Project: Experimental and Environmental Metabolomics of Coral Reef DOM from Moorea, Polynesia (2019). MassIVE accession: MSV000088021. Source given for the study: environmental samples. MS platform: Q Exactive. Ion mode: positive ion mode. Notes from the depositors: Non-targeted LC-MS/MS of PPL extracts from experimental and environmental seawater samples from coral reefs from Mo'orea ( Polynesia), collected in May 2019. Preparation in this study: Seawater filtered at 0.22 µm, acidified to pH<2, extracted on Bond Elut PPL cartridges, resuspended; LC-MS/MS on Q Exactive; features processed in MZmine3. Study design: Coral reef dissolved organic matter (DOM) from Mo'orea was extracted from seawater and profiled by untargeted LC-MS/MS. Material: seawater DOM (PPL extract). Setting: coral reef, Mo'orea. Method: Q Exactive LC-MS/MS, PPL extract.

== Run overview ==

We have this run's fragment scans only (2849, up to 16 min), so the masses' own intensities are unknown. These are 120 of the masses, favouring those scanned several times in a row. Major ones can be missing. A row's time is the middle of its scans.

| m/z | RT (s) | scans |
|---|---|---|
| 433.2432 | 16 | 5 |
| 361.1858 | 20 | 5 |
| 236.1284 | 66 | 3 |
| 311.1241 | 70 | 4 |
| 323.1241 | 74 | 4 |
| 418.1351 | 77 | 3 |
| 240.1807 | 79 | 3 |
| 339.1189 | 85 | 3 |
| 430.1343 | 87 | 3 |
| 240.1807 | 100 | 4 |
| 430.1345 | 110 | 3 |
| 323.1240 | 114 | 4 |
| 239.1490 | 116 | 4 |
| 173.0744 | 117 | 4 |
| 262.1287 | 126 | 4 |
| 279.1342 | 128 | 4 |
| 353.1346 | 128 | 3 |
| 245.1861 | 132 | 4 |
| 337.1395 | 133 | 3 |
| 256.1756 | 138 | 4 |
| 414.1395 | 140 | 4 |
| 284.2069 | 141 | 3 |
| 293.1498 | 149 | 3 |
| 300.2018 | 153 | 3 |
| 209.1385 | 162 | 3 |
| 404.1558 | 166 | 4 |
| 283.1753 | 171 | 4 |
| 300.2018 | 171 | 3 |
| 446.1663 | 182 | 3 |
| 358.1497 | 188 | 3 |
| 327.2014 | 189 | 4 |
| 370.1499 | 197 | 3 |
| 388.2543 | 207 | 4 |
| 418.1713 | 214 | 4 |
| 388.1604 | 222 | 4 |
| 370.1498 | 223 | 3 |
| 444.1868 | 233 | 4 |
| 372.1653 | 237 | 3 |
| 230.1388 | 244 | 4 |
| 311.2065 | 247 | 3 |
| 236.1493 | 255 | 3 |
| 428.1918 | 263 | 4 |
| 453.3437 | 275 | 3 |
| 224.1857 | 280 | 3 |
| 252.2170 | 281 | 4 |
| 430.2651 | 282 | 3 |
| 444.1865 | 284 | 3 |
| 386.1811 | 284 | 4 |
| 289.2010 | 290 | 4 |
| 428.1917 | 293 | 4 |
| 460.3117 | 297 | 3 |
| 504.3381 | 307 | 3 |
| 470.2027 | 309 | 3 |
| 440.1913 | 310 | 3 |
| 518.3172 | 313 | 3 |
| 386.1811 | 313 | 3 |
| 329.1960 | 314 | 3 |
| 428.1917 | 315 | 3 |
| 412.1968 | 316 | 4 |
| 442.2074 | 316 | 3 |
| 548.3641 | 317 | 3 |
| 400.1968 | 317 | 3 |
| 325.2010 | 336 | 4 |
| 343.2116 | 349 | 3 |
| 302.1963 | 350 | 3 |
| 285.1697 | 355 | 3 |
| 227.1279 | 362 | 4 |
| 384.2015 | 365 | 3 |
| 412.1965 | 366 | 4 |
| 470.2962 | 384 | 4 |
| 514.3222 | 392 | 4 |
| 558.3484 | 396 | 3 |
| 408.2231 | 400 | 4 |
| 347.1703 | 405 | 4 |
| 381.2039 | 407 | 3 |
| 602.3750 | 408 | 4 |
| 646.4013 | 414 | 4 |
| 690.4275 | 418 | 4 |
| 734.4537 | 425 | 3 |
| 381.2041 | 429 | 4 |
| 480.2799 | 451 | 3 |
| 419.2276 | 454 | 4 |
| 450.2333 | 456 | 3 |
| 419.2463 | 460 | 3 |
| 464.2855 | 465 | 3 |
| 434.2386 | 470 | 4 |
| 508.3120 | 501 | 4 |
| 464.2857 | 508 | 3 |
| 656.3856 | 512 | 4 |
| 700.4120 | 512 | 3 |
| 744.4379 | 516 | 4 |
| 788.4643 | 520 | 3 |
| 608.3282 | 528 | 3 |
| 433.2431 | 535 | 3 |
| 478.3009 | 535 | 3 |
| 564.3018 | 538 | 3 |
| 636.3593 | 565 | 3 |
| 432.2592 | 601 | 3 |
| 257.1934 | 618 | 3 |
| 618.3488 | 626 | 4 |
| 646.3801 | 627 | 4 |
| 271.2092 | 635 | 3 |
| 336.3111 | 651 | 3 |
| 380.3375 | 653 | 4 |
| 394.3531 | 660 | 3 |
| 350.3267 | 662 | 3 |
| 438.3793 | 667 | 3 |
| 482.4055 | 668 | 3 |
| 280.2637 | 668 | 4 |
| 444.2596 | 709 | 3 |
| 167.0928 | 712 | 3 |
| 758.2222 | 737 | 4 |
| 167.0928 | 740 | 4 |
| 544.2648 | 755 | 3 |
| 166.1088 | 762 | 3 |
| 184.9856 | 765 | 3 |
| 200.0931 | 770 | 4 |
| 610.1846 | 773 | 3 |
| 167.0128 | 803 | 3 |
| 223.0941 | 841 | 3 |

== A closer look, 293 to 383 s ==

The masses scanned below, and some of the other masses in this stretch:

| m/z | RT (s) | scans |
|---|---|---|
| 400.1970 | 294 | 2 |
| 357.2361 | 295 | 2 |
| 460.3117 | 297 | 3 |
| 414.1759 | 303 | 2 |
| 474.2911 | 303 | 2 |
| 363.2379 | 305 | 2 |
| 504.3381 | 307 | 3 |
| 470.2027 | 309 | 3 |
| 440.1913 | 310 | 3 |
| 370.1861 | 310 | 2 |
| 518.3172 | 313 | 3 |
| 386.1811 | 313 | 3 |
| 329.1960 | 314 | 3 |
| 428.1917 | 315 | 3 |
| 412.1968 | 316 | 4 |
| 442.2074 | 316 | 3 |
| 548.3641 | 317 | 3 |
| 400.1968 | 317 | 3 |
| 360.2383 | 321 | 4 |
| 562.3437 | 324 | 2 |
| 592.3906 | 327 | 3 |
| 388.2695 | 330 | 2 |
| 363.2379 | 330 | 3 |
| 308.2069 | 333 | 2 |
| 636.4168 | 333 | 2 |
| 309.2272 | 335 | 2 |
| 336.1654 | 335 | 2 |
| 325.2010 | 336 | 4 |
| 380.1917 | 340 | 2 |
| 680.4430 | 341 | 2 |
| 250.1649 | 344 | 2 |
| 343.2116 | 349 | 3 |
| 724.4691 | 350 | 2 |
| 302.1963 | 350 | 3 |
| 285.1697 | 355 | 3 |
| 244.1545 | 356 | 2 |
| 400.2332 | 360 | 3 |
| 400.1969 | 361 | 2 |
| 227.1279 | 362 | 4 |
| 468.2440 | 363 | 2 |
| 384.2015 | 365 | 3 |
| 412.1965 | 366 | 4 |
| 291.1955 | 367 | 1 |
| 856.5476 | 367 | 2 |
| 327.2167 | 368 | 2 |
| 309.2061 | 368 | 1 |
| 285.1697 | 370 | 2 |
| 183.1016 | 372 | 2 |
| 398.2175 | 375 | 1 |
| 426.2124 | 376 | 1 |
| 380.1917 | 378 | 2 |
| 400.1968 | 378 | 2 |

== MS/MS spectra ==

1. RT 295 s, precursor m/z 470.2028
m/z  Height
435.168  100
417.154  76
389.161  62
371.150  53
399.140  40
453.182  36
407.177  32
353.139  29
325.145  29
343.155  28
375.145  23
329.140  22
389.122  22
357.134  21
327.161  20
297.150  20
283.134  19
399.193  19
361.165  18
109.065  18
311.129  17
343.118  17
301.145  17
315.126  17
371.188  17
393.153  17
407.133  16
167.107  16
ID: Likely formula C22H28O10 ([M+NH4]+, ion C22H32NO10+).

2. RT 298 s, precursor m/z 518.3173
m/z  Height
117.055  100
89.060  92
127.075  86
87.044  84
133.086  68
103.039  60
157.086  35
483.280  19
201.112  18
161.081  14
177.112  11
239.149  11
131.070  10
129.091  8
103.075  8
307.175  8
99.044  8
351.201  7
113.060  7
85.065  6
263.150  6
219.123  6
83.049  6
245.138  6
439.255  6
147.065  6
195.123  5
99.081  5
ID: Precursor loses H2O + NH3 to 483.280. Likely formula C22H44O12 ([M+NH4]+, ion C22H48NO12+).

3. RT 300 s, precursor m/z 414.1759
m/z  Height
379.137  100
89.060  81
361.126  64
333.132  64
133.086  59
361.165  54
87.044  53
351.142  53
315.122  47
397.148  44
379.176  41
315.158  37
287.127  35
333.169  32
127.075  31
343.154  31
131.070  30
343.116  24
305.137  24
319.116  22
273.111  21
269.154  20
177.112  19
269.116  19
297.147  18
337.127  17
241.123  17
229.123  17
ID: Likely formula C19H24O9 ([M+NH4]+, ion C19H28NO9+).

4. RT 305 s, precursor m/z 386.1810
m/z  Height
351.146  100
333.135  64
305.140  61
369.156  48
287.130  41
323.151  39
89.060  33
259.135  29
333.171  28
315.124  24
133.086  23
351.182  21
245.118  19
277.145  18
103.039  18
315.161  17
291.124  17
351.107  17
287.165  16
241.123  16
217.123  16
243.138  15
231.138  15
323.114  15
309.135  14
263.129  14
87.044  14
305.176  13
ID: Ion formula C18H28NO8+; adduct and structure open. This scan alone may not settle the call.

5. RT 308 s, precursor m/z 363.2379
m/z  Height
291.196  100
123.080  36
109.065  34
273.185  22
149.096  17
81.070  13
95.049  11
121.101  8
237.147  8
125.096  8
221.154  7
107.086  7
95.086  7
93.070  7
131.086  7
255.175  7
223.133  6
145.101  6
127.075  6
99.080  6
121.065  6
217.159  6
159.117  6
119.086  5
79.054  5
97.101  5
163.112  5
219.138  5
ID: Likely formula C18H34O7 ([M+H]+, ion C18H35O7+).

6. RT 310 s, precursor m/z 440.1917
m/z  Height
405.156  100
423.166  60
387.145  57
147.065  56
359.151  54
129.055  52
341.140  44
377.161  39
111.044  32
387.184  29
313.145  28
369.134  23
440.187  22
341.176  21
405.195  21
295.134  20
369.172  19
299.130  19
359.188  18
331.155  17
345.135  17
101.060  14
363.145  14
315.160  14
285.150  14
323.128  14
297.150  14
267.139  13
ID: Precursor loses NH3 to 423.166. Likely formula C21H26O9 ([M+NH4]+, ion C21H30NO9+).

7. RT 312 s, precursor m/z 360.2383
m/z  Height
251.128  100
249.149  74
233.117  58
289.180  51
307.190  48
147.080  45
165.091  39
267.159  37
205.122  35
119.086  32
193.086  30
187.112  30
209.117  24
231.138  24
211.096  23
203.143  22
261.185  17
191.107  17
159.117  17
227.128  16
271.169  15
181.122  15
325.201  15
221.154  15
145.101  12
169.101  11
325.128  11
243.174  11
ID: Precursor loses H2O + NH3 to 325.201. Likely formula C18H30O6 ([M+NH4]+, ion C18H34NO6+).

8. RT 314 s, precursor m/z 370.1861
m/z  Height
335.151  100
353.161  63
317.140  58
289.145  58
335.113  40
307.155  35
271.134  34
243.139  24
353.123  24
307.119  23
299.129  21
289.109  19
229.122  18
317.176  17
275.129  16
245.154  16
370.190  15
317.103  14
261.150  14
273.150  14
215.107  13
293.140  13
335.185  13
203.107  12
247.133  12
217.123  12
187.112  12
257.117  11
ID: Likely formula C18H24O7 ([M+NH4]+, ion C18H28NO7+).

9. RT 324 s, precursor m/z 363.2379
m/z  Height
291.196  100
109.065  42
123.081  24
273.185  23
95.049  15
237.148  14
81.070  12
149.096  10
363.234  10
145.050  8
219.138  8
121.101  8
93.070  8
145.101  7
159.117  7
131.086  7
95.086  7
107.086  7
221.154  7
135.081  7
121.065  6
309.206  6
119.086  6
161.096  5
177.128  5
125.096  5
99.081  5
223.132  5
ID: Likely formula C18H34O7 ([M+H]+, ion C18H35O7+).

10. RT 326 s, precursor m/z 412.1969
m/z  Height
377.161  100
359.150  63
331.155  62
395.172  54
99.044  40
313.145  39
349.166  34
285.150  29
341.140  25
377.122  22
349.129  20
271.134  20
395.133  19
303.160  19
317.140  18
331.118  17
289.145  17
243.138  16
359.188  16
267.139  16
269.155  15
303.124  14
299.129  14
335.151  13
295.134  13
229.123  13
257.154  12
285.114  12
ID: Likely formula C20H26O8 ([M+NH4]+, ion C20H30NO8+).

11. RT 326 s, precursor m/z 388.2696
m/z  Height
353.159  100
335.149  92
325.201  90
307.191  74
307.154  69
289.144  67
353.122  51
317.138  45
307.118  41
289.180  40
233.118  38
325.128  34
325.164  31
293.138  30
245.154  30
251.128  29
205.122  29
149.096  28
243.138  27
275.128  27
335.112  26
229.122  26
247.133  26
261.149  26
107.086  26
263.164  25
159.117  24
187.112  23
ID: Likely formula C20H34O6 ([M+NH4]+, ion C20H38NO6+). Some main peaks are unassigned, so the spectrum may be mixed.

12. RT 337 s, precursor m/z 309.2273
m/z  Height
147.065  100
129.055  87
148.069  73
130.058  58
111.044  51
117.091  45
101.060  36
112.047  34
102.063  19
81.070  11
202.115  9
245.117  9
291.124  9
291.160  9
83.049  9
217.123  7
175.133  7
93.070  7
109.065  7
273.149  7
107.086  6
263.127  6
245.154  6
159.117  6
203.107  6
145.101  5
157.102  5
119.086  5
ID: Best ion formula, uncertain: C15H33O6+.

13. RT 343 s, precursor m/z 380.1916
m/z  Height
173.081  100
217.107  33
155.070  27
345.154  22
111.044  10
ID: Precursor loses H2O + NH3 to 345.154. [M+NH4]+ of C16H26O9, probably O=C(O)CCCCC(=O)OCCOCCOC(=O)CCCCC(=O)O.
Candidates for C16H26O9 [M+NH4]+, with the chance of each: O=C(O)CCCCC(=O)OCCOCCOC(=O)CCCCC(=O)O 0.79; not listed 0.21

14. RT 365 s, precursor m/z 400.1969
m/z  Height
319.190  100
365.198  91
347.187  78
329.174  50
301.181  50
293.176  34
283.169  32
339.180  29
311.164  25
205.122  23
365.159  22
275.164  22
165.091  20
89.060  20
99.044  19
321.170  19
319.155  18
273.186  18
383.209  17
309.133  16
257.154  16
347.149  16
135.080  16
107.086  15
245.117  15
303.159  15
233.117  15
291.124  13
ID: Precursor loses H2O + NH3 to 365.159, C3H9NO2 to 309.133. Likely formula C19H26O8 ([M+NH4]+, ion C19H30NO8+).

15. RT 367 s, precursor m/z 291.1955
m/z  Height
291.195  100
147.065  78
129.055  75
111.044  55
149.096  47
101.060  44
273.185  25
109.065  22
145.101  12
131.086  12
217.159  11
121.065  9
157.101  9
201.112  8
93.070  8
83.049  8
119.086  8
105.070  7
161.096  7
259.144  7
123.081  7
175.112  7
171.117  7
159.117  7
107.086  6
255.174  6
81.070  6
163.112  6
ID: Precursor loses H2O to 273.185. Ion formula C18H27O3+; adduct and structure open.

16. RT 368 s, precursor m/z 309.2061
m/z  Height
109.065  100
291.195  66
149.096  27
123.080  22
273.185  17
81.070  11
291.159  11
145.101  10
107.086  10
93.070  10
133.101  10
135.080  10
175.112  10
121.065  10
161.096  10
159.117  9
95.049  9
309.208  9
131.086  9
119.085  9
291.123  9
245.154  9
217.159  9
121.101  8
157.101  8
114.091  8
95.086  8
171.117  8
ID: Precursor loses H2O to 291.195, 2 H2O to 273.185. Tentatively 16-B1-PhytoP (LMFA02030004), CCC(O)C=CC1=C(CCCCCCCC(=O)O)C(=O)CC1 or a related isomer (C18H28O4, [M+H]+).

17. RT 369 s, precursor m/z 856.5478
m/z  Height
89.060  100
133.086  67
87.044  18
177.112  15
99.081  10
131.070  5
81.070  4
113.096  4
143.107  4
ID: Best ion formula, uncertain: C38H82NO19+. Likely class: Organooxygen compounds.
Candidates for C38H78O19 [M+NH4]+, with the chance of each: CCC(CO)(COCCOCCOCCOCCOCCOCCOCCOCCO)COCCOCCOCCOCCOCCOCCOCCOCCO (in silico) 0.08; OCCOCCOCCOCCOCCOCCOCCOCCOCCCCOCCOCCOCCOCCOCCOCCOCCOCCOCCO 0.04; not listed 0.88

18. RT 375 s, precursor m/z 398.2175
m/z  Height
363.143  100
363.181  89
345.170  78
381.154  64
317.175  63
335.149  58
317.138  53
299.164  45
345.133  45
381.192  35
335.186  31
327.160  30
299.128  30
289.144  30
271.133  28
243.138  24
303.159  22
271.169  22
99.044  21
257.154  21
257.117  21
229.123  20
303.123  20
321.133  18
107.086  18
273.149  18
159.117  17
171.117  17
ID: Precursor loses NH3 to 381.192, H2O + NH3 to 363.181. Likely formula C20H28O7 ([M+NH4]+, ion C20H32NO7+).

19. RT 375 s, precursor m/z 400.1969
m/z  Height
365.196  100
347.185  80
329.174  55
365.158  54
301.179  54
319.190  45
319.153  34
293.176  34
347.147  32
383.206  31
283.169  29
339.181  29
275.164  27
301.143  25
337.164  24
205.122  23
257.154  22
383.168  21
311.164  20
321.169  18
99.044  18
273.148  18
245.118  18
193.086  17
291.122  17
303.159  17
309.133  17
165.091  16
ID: Precursor loses C3H9NO2 to 309.133. Likely formula C19H26O8 ([M+NH4]+, ion C19H30NO8+).

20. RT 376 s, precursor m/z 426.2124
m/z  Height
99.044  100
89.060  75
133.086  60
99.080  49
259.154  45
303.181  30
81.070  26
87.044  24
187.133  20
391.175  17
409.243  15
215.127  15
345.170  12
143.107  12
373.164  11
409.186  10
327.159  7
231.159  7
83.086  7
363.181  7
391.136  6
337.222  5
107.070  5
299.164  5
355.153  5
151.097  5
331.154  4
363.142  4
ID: Precursor loses H2O + NH3 to 391.175. Likely formula C21H28O8 ([M+NH4]+, ion C21H32NO8+).

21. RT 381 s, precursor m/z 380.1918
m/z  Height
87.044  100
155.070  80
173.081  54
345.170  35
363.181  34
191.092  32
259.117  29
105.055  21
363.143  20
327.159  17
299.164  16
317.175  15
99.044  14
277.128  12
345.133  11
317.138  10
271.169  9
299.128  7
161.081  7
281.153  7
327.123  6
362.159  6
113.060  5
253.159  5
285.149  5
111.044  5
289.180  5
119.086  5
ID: Tentatively CC(O)CC(=O)OC(C)CC(=O)OC(C)CC(=O)OC(C)CC(=O)O (C16H26O9, [M+NH4]+).
Candidates for C16H26O9 [M+NH4]+, with the chance of each: CC(O)CC(=O)OC(C)CC(=O)OC(C)CC(=O)OC(C)CC(=O)O 0.68; not listed 0.32

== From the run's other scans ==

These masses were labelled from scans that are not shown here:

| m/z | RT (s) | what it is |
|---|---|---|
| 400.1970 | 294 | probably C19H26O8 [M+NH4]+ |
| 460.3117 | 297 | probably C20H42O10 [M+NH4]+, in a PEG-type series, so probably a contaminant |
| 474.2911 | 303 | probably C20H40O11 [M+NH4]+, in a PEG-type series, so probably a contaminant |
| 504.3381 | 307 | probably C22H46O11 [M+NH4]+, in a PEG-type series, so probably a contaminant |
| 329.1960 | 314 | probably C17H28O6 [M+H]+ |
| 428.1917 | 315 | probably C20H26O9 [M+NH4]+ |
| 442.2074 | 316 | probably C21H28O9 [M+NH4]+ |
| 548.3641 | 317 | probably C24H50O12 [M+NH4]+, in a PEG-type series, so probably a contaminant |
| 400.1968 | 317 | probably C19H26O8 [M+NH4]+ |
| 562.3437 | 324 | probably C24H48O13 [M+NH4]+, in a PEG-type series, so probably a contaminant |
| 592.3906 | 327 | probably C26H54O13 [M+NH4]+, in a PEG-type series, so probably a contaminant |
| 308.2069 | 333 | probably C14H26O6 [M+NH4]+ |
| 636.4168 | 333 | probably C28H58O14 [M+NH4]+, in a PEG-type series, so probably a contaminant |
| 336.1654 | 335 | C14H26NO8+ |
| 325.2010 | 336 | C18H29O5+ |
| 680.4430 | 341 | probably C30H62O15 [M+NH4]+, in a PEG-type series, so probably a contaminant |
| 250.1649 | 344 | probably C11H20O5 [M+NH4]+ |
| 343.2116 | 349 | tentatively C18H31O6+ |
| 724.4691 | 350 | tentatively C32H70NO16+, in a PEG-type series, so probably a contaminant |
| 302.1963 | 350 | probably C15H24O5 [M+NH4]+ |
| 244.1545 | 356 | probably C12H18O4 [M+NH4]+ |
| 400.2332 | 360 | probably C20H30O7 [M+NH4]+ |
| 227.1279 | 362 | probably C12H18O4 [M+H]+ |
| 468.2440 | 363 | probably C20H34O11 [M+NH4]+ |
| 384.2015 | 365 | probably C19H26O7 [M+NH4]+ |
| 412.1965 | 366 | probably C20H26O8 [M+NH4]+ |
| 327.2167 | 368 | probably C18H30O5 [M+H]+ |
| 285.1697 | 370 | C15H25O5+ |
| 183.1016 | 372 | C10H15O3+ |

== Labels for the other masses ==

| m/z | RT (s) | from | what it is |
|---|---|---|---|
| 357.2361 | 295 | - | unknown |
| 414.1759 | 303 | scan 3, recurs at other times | probably C19H24O9 [M+NH4]+ (perhaps background, or a peak's tail) |
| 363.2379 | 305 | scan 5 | probably C18H34O7 [M+H]+ |
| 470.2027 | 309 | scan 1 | probably C22H28O10 [M+NH4]+ |
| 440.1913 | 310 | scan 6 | probably C21H26O9 [M+NH4]+ |
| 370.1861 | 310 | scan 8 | probably C18H24O7 [M+NH4]+ |
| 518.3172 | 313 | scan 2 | probably C22H44O12 [M+NH4]+, in a PEG-type series, so probably a contaminant |
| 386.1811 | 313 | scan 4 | probably C18H28NO8+ |
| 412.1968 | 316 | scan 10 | probably C20H26O8 [M+NH4]+ |
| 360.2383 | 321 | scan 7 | probably C18H30O6 [M+NH4]+ |
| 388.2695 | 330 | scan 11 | probably C20H34O6 [M+NH4]+ (the spectrum may be mixed) |
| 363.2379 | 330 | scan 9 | probably C18H34O7 [M+H]+ |
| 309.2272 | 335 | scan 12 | tentatively C15H33O6+ |
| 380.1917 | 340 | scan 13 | likely O=C(O)CCCCC(=O)OCCOCCOC(=O)CCCCC(=O)O, C16H26O9 [M+NH4]+, usually a lab contaminant |
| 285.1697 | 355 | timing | probably [M+H]+ of the molecule that gives 302.1963 (C15H24O5) |
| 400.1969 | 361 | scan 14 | probably C19H26O8 [M+NH4]+ |
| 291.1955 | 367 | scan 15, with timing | probably [M+H-H2O]+ of the molecule that gives 309.2061 (tentatively 16-B1-PhytoP (LMFA02030004) or an isomer) |
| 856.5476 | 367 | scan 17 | tentatively C38H82NO19+, in a PEG-type series, so probably a contaminant |
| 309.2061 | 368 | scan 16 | tentatively 16-B1-PhytoP (LMFA02030004) or an isomer, C18H28O4 [M+H]+ |
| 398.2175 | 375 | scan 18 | probably C20H28O7 [M+NH4]+ |
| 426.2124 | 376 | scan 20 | probably C21H28O8 [M+NH4]+ |
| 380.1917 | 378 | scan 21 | tentatively CC(O)CC(=O)OC(C)CC(=O)OC(C)CC(=O)OC(C)CC(=O)O, C16H26O9 [M+NH4]+ |
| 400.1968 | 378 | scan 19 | probably C19H26O8 [M+NH4]+ |

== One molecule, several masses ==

- At 350 s, 2 masses probably come from one molecule, C15H24O5: 302.1963 [M+NH4]+ and 285.1697 [M+H]+.
- At 368 s, 2 masses probably come from one molecule, tentatively 16-B1-PhytoP (LMFA02030004) or an isomer (C18H28O4): 309.2061 [M+H]+ and 291.1955 [M+H-H2O]+.